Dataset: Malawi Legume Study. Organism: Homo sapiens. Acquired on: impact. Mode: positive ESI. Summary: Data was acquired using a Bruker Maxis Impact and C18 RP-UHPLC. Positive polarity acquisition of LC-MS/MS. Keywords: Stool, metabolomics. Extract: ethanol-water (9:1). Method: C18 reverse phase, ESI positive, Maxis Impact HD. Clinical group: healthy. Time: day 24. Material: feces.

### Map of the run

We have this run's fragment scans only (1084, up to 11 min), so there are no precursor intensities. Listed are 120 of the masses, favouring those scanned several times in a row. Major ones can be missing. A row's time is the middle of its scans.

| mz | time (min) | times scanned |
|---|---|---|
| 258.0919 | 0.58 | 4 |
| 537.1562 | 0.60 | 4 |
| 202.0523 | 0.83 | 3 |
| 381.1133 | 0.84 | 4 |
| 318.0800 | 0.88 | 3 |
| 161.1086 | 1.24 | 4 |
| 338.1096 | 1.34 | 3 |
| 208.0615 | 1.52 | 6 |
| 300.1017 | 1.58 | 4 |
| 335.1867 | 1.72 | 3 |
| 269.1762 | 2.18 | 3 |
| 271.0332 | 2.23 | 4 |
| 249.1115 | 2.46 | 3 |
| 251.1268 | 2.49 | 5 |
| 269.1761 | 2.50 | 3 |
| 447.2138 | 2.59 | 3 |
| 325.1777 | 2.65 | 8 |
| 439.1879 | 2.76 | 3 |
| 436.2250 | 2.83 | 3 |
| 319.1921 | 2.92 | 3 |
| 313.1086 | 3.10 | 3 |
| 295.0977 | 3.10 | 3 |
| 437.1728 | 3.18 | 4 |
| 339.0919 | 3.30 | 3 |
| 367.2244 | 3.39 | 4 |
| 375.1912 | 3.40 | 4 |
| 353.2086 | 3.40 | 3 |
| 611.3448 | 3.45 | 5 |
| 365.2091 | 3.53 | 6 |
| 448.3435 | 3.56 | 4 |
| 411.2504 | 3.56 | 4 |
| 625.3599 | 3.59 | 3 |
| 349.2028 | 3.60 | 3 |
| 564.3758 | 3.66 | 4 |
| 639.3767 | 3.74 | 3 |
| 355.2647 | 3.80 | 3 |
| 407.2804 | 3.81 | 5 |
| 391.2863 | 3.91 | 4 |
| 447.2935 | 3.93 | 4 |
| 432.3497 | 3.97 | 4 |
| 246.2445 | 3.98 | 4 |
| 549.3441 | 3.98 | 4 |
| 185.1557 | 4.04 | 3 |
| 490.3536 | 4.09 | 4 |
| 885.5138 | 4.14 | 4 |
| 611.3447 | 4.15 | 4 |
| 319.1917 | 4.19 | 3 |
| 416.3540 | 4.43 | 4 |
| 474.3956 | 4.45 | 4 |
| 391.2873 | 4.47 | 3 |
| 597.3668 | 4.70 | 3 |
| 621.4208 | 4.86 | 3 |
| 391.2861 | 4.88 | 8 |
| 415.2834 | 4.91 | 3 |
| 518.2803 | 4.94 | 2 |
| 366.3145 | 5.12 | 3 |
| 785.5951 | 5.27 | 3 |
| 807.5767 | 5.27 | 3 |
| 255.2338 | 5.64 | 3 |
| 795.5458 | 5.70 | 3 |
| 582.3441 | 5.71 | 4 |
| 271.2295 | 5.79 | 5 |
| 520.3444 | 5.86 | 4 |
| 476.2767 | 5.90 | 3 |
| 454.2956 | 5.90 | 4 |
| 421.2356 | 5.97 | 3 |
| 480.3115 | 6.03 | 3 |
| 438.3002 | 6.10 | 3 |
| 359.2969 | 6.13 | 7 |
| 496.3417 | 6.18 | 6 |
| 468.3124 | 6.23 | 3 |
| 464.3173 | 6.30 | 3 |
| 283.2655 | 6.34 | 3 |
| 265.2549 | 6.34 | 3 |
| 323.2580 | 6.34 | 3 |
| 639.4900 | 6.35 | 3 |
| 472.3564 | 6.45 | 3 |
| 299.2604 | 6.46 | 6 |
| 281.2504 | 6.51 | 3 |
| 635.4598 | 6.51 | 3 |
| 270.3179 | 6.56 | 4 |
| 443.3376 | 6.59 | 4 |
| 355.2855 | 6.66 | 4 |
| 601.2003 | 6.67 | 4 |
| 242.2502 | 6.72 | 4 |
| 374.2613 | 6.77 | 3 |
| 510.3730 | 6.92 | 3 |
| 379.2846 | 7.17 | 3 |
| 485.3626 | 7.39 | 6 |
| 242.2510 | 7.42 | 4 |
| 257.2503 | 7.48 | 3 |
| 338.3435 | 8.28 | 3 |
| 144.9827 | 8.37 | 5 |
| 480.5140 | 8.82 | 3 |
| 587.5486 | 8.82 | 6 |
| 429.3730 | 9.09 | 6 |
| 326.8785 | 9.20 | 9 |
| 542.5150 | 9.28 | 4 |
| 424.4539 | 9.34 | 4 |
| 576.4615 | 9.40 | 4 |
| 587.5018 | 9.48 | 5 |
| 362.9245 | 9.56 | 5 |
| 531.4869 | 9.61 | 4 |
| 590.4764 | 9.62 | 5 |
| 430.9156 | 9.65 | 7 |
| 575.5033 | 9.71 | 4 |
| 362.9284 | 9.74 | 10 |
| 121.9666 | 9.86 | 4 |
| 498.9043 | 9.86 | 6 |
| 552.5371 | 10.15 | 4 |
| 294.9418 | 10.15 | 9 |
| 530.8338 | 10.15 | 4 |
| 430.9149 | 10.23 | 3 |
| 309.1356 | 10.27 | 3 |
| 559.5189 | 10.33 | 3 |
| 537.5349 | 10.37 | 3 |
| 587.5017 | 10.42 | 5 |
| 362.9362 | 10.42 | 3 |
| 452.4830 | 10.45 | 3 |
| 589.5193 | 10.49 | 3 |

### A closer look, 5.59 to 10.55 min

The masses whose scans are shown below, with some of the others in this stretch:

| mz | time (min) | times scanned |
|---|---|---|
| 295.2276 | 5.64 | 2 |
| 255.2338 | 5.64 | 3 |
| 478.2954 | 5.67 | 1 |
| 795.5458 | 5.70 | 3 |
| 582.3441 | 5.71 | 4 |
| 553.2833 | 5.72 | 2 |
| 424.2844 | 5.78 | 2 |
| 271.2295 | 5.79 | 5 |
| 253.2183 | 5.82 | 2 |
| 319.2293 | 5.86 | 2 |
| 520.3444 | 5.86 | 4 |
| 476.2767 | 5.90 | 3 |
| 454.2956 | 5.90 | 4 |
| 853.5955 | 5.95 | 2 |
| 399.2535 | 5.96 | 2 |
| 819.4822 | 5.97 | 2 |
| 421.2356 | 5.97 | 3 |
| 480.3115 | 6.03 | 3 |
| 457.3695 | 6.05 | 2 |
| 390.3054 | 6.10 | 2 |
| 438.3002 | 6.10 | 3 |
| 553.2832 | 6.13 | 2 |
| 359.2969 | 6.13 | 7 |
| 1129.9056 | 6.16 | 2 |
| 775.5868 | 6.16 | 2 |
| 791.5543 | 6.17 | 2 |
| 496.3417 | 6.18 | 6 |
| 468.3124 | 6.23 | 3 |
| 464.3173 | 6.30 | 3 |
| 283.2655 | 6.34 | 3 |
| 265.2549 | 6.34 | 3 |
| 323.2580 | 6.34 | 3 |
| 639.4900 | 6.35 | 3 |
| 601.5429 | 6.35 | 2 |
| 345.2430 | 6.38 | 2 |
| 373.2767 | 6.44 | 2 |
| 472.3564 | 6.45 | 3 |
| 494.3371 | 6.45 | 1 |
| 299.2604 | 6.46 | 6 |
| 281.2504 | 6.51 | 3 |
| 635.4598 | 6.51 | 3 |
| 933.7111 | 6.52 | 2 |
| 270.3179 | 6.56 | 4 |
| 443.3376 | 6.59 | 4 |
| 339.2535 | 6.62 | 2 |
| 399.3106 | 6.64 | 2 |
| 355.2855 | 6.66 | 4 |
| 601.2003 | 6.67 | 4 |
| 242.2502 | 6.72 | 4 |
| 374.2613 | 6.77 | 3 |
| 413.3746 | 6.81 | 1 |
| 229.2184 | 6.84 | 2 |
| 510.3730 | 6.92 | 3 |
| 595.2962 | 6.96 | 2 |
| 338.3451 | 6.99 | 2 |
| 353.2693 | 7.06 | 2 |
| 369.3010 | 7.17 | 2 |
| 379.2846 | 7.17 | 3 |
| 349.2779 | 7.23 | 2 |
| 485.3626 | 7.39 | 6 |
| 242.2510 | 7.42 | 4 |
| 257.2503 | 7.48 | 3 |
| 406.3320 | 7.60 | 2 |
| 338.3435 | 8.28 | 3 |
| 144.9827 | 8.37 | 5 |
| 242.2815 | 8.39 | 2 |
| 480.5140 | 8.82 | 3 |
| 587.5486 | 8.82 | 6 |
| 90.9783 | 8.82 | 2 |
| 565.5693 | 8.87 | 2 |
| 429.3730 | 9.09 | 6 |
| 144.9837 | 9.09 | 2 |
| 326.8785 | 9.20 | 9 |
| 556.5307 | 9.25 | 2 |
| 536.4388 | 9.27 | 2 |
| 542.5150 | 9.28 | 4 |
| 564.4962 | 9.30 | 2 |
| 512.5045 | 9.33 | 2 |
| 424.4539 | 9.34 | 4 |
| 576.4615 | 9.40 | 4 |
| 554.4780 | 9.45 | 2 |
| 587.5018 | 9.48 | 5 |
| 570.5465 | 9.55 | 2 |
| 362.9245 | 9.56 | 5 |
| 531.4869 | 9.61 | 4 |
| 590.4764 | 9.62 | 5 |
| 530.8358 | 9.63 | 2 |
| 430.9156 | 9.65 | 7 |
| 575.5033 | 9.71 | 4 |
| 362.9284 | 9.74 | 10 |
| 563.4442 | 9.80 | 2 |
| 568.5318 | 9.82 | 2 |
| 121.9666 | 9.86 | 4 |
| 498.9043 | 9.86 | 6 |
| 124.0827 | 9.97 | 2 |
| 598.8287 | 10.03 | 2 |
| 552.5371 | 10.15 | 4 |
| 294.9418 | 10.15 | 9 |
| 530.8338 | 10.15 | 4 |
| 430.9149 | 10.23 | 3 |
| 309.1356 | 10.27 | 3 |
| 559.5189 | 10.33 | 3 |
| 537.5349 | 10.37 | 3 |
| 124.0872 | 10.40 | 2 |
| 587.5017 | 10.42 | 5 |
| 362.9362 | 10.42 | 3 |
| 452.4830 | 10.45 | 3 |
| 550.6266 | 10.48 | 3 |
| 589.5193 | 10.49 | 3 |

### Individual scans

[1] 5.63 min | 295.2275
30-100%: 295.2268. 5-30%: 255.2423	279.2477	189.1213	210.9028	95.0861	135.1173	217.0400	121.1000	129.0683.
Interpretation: Ion formula probably C18H31O3+. This scan alone may not settle the call.

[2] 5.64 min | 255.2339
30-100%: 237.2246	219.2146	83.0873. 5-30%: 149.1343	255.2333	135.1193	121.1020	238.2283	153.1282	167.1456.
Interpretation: The ion is C16H31O2+. This scan alone may not settle the call.

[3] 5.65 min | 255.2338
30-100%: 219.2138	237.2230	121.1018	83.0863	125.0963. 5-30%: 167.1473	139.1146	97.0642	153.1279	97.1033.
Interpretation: The ion is C16H31O2+.

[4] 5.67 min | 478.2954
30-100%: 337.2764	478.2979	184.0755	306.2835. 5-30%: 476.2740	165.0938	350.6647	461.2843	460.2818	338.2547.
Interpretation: Formula only (level 4): ion C23H45NO7P+; adduct uncertain.
Peak assignments: 184.0755 C12H10NO+; 337.2764 C21H37O3+; 460.2818 C23H43NO6P+ loss of H2O; 478.2979 C23H45NO7P+ (precursor)

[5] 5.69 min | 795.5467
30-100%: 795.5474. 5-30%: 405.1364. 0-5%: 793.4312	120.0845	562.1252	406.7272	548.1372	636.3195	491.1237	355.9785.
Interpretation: Ion formula probably C39H80NaO14+. This ion alone may not settle the call.

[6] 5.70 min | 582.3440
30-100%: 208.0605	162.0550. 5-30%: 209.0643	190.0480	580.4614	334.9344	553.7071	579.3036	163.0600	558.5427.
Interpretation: Tentative formulas, best first: C34H48NO7+ 0.14.

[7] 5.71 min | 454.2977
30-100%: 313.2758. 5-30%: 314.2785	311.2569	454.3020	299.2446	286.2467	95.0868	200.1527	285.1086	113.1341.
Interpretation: Ion formula probably C28H40NO4+. This scan alone may not settle the call.

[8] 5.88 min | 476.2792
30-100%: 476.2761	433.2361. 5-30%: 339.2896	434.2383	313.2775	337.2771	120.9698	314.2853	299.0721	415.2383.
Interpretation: Tentatively the lipid LPE 16:0 (C21H44NO7P, [M+Na]+). This scan alone may not settle the call. (p = 0.68).
Peak assignments: 120.9698 C2H2O4P+; 339.2896 C19H40NaO3+; 433.2361 C19H39NaO7P+ loss of C2H5N; 476.2761 C21H44NNaO7P+ (precursor)

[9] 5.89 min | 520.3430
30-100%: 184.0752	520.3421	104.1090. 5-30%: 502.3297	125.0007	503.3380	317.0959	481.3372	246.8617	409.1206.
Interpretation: Tentatively the lipid LPC 18:2 (C26H50NO7P, [M+H]+). (p = 0.58).
Peak assignments: 125.0007 C2H6O4P+; 184.0752 C12H10NO+; 502.3297 C26H49NO6P+ loss of H2O; 520.3421 C26H51NO7P+ (precursor)

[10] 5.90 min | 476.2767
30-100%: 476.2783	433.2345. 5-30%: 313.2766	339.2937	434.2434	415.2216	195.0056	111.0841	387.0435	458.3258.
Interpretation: Likely the lipid LPE 16:0 (C21H44NO7P, [M+Na]+). (p = 0.75).
Peak assignments: 415.2216 C19H37NaO6P+ loss of C2H7NO; 433.2345 C19H39NaO7P+ loss of C2H5N; 476.2783 C21H44NNaO7P+ (precursor)

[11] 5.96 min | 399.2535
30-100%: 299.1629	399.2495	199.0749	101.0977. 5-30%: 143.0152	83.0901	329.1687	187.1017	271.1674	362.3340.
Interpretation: [M+H]+ of C18H39O7P; best candidate, uncertain: Tri(butoxyethyl)phosphate, CCCCOCCOP(=O)(OCCOCCCC)OCCOCCCC.

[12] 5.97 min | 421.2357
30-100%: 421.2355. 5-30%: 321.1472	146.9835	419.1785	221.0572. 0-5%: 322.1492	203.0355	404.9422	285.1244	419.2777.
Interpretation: Elutes with scan 11, and the two masses fit one molecule, C18H39O7P, as [M+H]+ there and [M+Na]+ here. The ion is then C18H39NaO7P+.

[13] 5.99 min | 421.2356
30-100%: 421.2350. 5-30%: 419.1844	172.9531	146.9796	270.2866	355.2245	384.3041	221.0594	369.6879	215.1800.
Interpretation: Comes out with scan 11, and the two masses fit one molecule, C18H39O7P, as [M+H]+ there and [M+Na]+ here. That would make the ion C18H39NaO7P+.

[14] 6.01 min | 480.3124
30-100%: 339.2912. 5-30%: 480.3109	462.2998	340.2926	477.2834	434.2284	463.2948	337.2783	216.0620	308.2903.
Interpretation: Tentatively the lipid LPE 18:1 (C23H46NO7P, [M+H]+). (p = 0.65).
Peak assignments: 216.0620 C5H15NO6P+; 339.2912 C21H39O3+; 462.2998 C23H45NO6P+ loss of H2O; 480.3109 C23H47NO7P+ (precursor)

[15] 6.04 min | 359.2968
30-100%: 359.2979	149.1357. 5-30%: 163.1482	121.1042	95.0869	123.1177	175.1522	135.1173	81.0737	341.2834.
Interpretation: Ion formula probably C24H39O2+.

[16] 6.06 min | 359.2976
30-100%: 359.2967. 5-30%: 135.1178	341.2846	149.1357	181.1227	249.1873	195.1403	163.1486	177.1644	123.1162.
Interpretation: Ion formula probably C24H39O2+. This scan alone may not settle the call.

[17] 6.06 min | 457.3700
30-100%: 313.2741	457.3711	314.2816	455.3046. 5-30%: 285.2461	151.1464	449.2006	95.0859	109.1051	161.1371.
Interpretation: Ion formula probably C30H49O3+.

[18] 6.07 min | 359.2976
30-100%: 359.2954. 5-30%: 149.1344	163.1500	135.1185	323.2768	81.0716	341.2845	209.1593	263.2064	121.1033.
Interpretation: Ion formula probably C24H39O2+. This scan alone may not settle the call.

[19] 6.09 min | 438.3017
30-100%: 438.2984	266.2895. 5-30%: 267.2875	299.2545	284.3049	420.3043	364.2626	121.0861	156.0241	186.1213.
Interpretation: The ion is C21H45NO6P+. This scan alone may not settle the call.

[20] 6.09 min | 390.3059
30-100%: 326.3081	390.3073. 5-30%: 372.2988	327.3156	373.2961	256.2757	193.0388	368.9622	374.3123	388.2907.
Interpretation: Tentative formulas, best first: C21H44NO3S+ 0.15.

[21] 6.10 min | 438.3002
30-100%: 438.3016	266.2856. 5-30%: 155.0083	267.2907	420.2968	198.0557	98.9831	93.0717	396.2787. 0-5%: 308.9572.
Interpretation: Tentatively the lipid LPE O-16:1 (C21H44NO6P, [M+H]+). This scan alone may not settle the call. (p = 0.55).
Peak assignments: 98.9831 H4O4P+; 266.2856 C18H36N+; 438.3016 C21H45NO6P+ (precursor)

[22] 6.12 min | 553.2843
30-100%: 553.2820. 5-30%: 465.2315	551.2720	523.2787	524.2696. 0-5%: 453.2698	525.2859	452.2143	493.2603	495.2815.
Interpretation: Losses from the precursor: C2H4O2 to 493.2603.

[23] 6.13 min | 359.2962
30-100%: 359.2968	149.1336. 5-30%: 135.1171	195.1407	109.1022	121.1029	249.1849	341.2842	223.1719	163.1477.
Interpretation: The ion is C24H39O2+. This scan alone may not settle the call.

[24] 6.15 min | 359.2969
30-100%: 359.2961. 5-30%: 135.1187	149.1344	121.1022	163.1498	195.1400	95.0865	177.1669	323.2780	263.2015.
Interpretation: The ion is C24H39O2+. This scan alone may not settle the call.

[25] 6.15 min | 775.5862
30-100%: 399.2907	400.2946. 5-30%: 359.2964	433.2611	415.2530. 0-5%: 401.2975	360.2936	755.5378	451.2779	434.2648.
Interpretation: The ion is C48H80NaO6+. (p = 1.00). Likely class: Steroids and steroid derivatives.
Peak assignments: 359.2964 C24H39O2+; 399.2907 C26H39O3+; 433.2611 C25H37O6+

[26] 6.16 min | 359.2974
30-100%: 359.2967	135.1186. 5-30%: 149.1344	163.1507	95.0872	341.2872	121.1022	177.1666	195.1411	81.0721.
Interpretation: Ion formula probably C24H39O2+. This scan alone may not settle the call.

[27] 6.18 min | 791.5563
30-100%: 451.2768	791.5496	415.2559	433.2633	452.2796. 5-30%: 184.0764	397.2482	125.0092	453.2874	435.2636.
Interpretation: Ion formula probably C41H80N2O10P+.

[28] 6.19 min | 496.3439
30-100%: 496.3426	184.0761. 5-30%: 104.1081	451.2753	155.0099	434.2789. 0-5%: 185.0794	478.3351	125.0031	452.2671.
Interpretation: Ion formula probably C24H51NO7P+. (p = 0.68). Likely class: Glycerophospholipids.
Peak assignments: 104.1081 C5H14NO+; 155.0099 C3H8O5P+; 184.0761 C12H10NO+; 496.3426 C24H51NO7P+ (precursor)

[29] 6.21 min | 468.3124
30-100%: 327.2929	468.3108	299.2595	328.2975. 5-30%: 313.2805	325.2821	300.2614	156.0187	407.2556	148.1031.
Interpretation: The ion is C22H47NO7P+. This scan alone may not settle the call.

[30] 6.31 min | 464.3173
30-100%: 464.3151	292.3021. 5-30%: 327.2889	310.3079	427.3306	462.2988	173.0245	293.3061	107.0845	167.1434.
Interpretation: Ion formula probably C23H47NO6P+. This scan alone may not settle the call. (p = 0.86).
Peak assignments: 107.0845 C8H11+; 167.1434 C11H19O+; 292.3021 C20H38N+; 327.2889 C20H39O3+; 464.3151 C23H47NO6P+ (precursor)

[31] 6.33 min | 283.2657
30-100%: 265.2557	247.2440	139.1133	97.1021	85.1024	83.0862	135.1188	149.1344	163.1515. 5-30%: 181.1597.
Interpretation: The ion is C18H35O2+. This scan alone may not settle the call.

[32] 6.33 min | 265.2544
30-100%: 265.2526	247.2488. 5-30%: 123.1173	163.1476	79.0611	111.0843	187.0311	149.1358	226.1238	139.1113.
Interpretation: Ion formula probably C18H33O+.

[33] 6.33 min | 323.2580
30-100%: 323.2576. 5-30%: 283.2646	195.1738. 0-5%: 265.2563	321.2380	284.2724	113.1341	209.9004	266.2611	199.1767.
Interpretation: Ion formula probably C20H35O3+.

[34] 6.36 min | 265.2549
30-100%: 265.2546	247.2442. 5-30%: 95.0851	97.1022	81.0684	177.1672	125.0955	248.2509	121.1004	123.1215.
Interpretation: Ion formula probably C18H33O+. (p = 0.70).
Peak assignments: 95.0851 C7H11+; 97.1022 C7H13+; 121.1004 C9H13+; 125.0955 C8H13O+; 247.2442 C18H31+ loss of H2O; 265.2546 C18H33O+ (precursor)

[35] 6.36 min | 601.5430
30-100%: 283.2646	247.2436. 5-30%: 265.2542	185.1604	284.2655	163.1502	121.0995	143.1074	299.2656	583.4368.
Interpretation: Ion formula probably C36H73O6+. This scan alone may not settle the call. (p = 0.86).
Peak assignments: 143.1074 C8H15O2+; 247.2436 C18H31+; 265.2542 C18H33O+; 283.2646 C18H35O2+

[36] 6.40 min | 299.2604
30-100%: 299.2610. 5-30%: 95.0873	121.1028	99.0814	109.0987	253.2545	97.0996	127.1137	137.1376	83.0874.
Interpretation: Losses from the precursor: CH2O2 to 253.2545. Small ions: 99.0814 C6H11O+.

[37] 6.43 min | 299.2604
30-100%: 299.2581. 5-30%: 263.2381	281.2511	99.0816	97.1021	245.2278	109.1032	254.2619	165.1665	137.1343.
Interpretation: Ion formula probably C18H35O3+.

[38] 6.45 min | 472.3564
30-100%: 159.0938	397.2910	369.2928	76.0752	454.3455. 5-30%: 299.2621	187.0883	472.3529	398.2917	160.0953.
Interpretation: Losses from the precursor: H2O to 454.3455. Small ions: 76.0752 C3H10NO+.

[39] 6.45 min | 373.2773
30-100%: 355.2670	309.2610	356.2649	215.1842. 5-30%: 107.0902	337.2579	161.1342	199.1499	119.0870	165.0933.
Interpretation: The ion is C24H37O3+. This scan alone may not settle the call. Some main peaks are unassigned, so the spectrum may be mixed.

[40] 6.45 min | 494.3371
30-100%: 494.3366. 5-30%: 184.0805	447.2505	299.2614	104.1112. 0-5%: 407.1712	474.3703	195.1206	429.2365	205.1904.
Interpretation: Not annotated.

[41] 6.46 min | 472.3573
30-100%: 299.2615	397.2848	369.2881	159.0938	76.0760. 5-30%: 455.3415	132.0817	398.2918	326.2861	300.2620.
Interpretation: Small ions: 132.0817 C9H10N+, 76.0760 C3H10NO+. Tentative formulas, best first: C26H51NO4P+ 0.09.

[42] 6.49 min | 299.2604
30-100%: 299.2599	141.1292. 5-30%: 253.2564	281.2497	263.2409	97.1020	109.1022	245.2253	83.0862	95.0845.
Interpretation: The ion is C18H35O3+. This scan alone may not settle the call.

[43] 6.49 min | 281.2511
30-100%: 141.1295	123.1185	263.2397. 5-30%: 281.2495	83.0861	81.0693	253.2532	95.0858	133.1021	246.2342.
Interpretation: Possibly a dimer of the ion at 141.1295. Losses from the precursor: H2O to 263.2397.

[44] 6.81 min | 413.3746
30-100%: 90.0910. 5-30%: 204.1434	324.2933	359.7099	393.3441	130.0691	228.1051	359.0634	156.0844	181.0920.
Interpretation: Ion formula probably C24H49N2O3+. (p = 0.57).
Peak assignments: 90.0910 C4H12NO+

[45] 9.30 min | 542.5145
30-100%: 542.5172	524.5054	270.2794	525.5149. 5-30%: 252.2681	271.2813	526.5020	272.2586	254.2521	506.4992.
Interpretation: C33H68NO4+; most likely C33H67NO4 as [M+H]+. No structure assigned. (p = 0.97). Likely class: Sphingolipids.
Peak assignments: 252.2681 C17H34N+; 270.2794 C17H36NO+; 272.2586 C16H34NO2+; 524.5054 C33H66NO3+ loss of H2O; 542.5172 C33H68NO4+ (precursor)

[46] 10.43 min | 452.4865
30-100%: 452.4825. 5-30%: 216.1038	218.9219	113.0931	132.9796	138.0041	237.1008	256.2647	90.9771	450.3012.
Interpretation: Ion formula probably C30H62NO+. This scan alone may not settle the call.

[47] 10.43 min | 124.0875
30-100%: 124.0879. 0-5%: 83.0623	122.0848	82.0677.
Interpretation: Ion formula probably C6H10N3+. This scan alone may not settle the call.

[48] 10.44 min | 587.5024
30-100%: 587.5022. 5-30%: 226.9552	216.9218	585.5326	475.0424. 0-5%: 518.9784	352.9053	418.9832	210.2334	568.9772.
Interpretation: Ion formula probably C36H68NaO4+. This ion alone may not settle the call.

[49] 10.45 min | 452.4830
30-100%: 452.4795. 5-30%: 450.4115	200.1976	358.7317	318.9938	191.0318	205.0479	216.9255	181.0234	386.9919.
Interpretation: Ion formula probably C30H62NO+. This scan alone may not settle the call.

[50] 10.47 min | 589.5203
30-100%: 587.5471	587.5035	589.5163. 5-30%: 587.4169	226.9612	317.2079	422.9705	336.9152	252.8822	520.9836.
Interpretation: Ion formula probably C38H69O4+. This scan alone may not settle the call.

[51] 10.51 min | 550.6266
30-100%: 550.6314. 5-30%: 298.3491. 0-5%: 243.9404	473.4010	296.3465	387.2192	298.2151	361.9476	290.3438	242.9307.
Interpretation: Ion formula probably C38H80N+.

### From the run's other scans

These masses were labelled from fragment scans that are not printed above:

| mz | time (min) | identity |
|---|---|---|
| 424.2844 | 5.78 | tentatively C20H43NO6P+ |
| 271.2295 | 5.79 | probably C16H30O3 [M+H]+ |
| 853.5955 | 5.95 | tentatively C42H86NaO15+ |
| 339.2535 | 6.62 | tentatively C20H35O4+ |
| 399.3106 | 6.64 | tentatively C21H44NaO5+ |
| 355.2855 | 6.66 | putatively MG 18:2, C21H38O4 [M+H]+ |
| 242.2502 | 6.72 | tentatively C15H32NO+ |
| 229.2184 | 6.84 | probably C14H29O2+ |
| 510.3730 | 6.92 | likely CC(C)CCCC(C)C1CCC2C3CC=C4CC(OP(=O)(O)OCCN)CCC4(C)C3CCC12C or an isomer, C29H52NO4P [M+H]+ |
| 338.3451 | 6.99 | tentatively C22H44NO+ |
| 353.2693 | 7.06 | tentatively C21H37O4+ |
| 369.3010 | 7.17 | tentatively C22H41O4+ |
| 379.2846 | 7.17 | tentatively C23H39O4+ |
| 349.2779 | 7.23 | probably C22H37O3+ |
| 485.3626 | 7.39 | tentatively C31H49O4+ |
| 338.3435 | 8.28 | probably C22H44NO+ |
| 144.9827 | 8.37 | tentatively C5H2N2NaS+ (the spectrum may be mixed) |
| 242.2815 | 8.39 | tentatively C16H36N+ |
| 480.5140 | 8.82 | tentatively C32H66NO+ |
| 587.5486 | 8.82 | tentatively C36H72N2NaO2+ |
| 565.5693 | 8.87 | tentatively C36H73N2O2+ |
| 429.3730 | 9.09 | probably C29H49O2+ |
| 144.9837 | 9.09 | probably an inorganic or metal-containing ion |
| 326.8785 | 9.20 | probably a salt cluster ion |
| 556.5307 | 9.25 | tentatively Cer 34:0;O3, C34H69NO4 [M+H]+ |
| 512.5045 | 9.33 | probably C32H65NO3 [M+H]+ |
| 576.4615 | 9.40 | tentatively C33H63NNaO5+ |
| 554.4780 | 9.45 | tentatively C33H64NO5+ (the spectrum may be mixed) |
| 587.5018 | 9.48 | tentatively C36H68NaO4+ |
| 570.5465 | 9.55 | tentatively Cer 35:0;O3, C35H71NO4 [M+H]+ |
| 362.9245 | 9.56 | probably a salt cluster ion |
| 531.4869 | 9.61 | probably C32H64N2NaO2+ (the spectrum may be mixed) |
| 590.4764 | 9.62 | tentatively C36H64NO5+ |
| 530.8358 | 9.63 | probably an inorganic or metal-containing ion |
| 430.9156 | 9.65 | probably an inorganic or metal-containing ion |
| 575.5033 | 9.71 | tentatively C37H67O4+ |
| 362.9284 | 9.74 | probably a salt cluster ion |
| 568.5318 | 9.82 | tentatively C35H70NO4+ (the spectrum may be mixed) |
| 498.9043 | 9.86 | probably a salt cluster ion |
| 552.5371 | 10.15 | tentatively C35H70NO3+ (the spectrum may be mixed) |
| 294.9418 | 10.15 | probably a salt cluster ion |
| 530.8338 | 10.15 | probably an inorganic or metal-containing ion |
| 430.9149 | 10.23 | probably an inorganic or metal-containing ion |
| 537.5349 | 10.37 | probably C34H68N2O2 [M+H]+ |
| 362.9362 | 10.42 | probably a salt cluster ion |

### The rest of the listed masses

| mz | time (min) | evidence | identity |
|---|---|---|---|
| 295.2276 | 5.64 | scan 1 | tentatively C18H31O3+ |
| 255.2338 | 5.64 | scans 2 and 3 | probably C16H31O2+ |
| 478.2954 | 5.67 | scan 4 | C23H45NO7P+ |
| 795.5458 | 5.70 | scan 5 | tentatively C39H80NaO14+ |
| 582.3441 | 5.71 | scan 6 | no label |
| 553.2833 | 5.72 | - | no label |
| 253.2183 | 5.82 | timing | probably [M+H-H2O]+ of the molecule that gives 271.2295 (C16H30O3) |
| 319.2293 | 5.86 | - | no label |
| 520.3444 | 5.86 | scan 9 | tentatively LPC 18:2, C26H50NO7P [M+H]+ |
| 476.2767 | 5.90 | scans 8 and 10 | likely LPE 16:0, C21H44NO7P [M+Na]+ |
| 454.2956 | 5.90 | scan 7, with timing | tentatively C28H40NO4+, though it may just be [M+H]+ of the molecule that gives 476.2767 (likely LPE 16:0) |
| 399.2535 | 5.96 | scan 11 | tentatively Tri(butoxyethyl)phosphate, C18H39O7P [M+H]+, usually a lab contaminant |
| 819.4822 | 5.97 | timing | probably [2M+Na]+ of the molecule that gives 399.2535 (tentatively Tri(butoxyethyl)phosphate), usually a lab contaminant |
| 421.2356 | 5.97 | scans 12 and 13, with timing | probably [M+Na]+ of the molecule that gives 399.2535 (tentatively Tri(butoxyethyl)phosphate), usually a lab contaminant |
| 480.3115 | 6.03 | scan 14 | tentatively LPE 18:1, C23H46NO7P [M+H]+ |
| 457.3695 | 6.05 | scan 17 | tentatively C30H49O3+ |
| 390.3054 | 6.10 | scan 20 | no label |
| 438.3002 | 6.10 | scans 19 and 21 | tentatively LPE O-16:1, C21H44NO6P [M+H]+ |
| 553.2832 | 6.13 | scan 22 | no label |
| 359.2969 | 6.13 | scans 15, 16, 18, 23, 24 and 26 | tentatively C24H39O2+ |
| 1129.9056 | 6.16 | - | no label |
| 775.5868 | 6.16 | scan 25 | C48H80NaO6+ |
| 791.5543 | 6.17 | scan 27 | tentatively C41H80N2O10P+ |
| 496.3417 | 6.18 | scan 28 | tentatively C24H51NO7P+ |
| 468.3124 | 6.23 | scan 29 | probably C22H47NO7P+ |
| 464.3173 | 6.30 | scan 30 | tentatively C23H47NO6P+ |
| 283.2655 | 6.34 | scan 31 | probably C18H35O2+ |
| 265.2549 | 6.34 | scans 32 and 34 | tentatively C18H33O+ |
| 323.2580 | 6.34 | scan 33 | tentatively C20H35O3+ |
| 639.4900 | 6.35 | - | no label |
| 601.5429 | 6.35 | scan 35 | tentatively C36H73O6+ |
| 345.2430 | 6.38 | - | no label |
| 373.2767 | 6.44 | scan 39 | probably C24H37O3+ (the spectrum may be mixed) |
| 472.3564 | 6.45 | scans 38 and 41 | no label |
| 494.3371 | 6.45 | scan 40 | no label |
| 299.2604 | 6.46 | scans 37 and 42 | tentatively C18H35O3+ |
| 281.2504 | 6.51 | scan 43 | no label |
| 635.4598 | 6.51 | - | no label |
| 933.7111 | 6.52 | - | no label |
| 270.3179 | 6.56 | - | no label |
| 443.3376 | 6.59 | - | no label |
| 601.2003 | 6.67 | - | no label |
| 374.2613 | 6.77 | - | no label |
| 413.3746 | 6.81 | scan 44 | tentatively C24H49N2O3+ |
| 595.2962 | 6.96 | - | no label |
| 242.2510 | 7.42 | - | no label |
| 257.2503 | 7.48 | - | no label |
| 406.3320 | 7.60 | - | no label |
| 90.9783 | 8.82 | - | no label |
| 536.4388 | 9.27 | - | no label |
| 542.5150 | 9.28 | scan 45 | probably C33H67NO4 [M+H]+ |
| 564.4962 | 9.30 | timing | probably [M+Na]+ of the molecule that gives 542.5150 (C33H67NO4) |
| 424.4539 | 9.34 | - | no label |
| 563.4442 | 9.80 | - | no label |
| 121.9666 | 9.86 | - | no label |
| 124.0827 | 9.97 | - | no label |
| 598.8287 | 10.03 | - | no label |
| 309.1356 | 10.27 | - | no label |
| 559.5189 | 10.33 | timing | probably [M+Na]+ of the molecule that gives 537.5349 (C34H68N2O2) |
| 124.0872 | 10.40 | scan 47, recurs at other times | tentatively C6H10N3+ (perhaps background, or a peak's tail) |
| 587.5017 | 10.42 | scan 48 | tentatively C36H68NaO4+ |
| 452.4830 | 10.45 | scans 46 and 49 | tentatively C30H62NO+ |
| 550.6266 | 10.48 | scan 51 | tentatively C38H80N+ |
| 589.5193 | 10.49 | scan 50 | tentatively C38H69O4+ |

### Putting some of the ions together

- At 5.79 min, 2 masses probably come from one molecule, C16H30O3: 271.2295 [M+H]+ and 253.2183 [M+H-H2O]+.
- At 5.96 min, 3 masses probably come from one molecule, tentatively Tri(butoxyethyl)phosphate (C18H39O7P), usually a lab contaminant: 399.2535 [M+H]+, 421.2356 [M+Na]+ and 819.4822 [2M+Na]+.
- At 9.28 min, 2 masses probably come from one molecule, C33H67NO4: 542.5150 [M+H]+ and 564.4962 [M+Na]+.
- At 10.37 min, 2 masses probably come from one molecule, C34H68N2O2: 537.5349 [M+H]+ and 559.5189 [M+Na]+.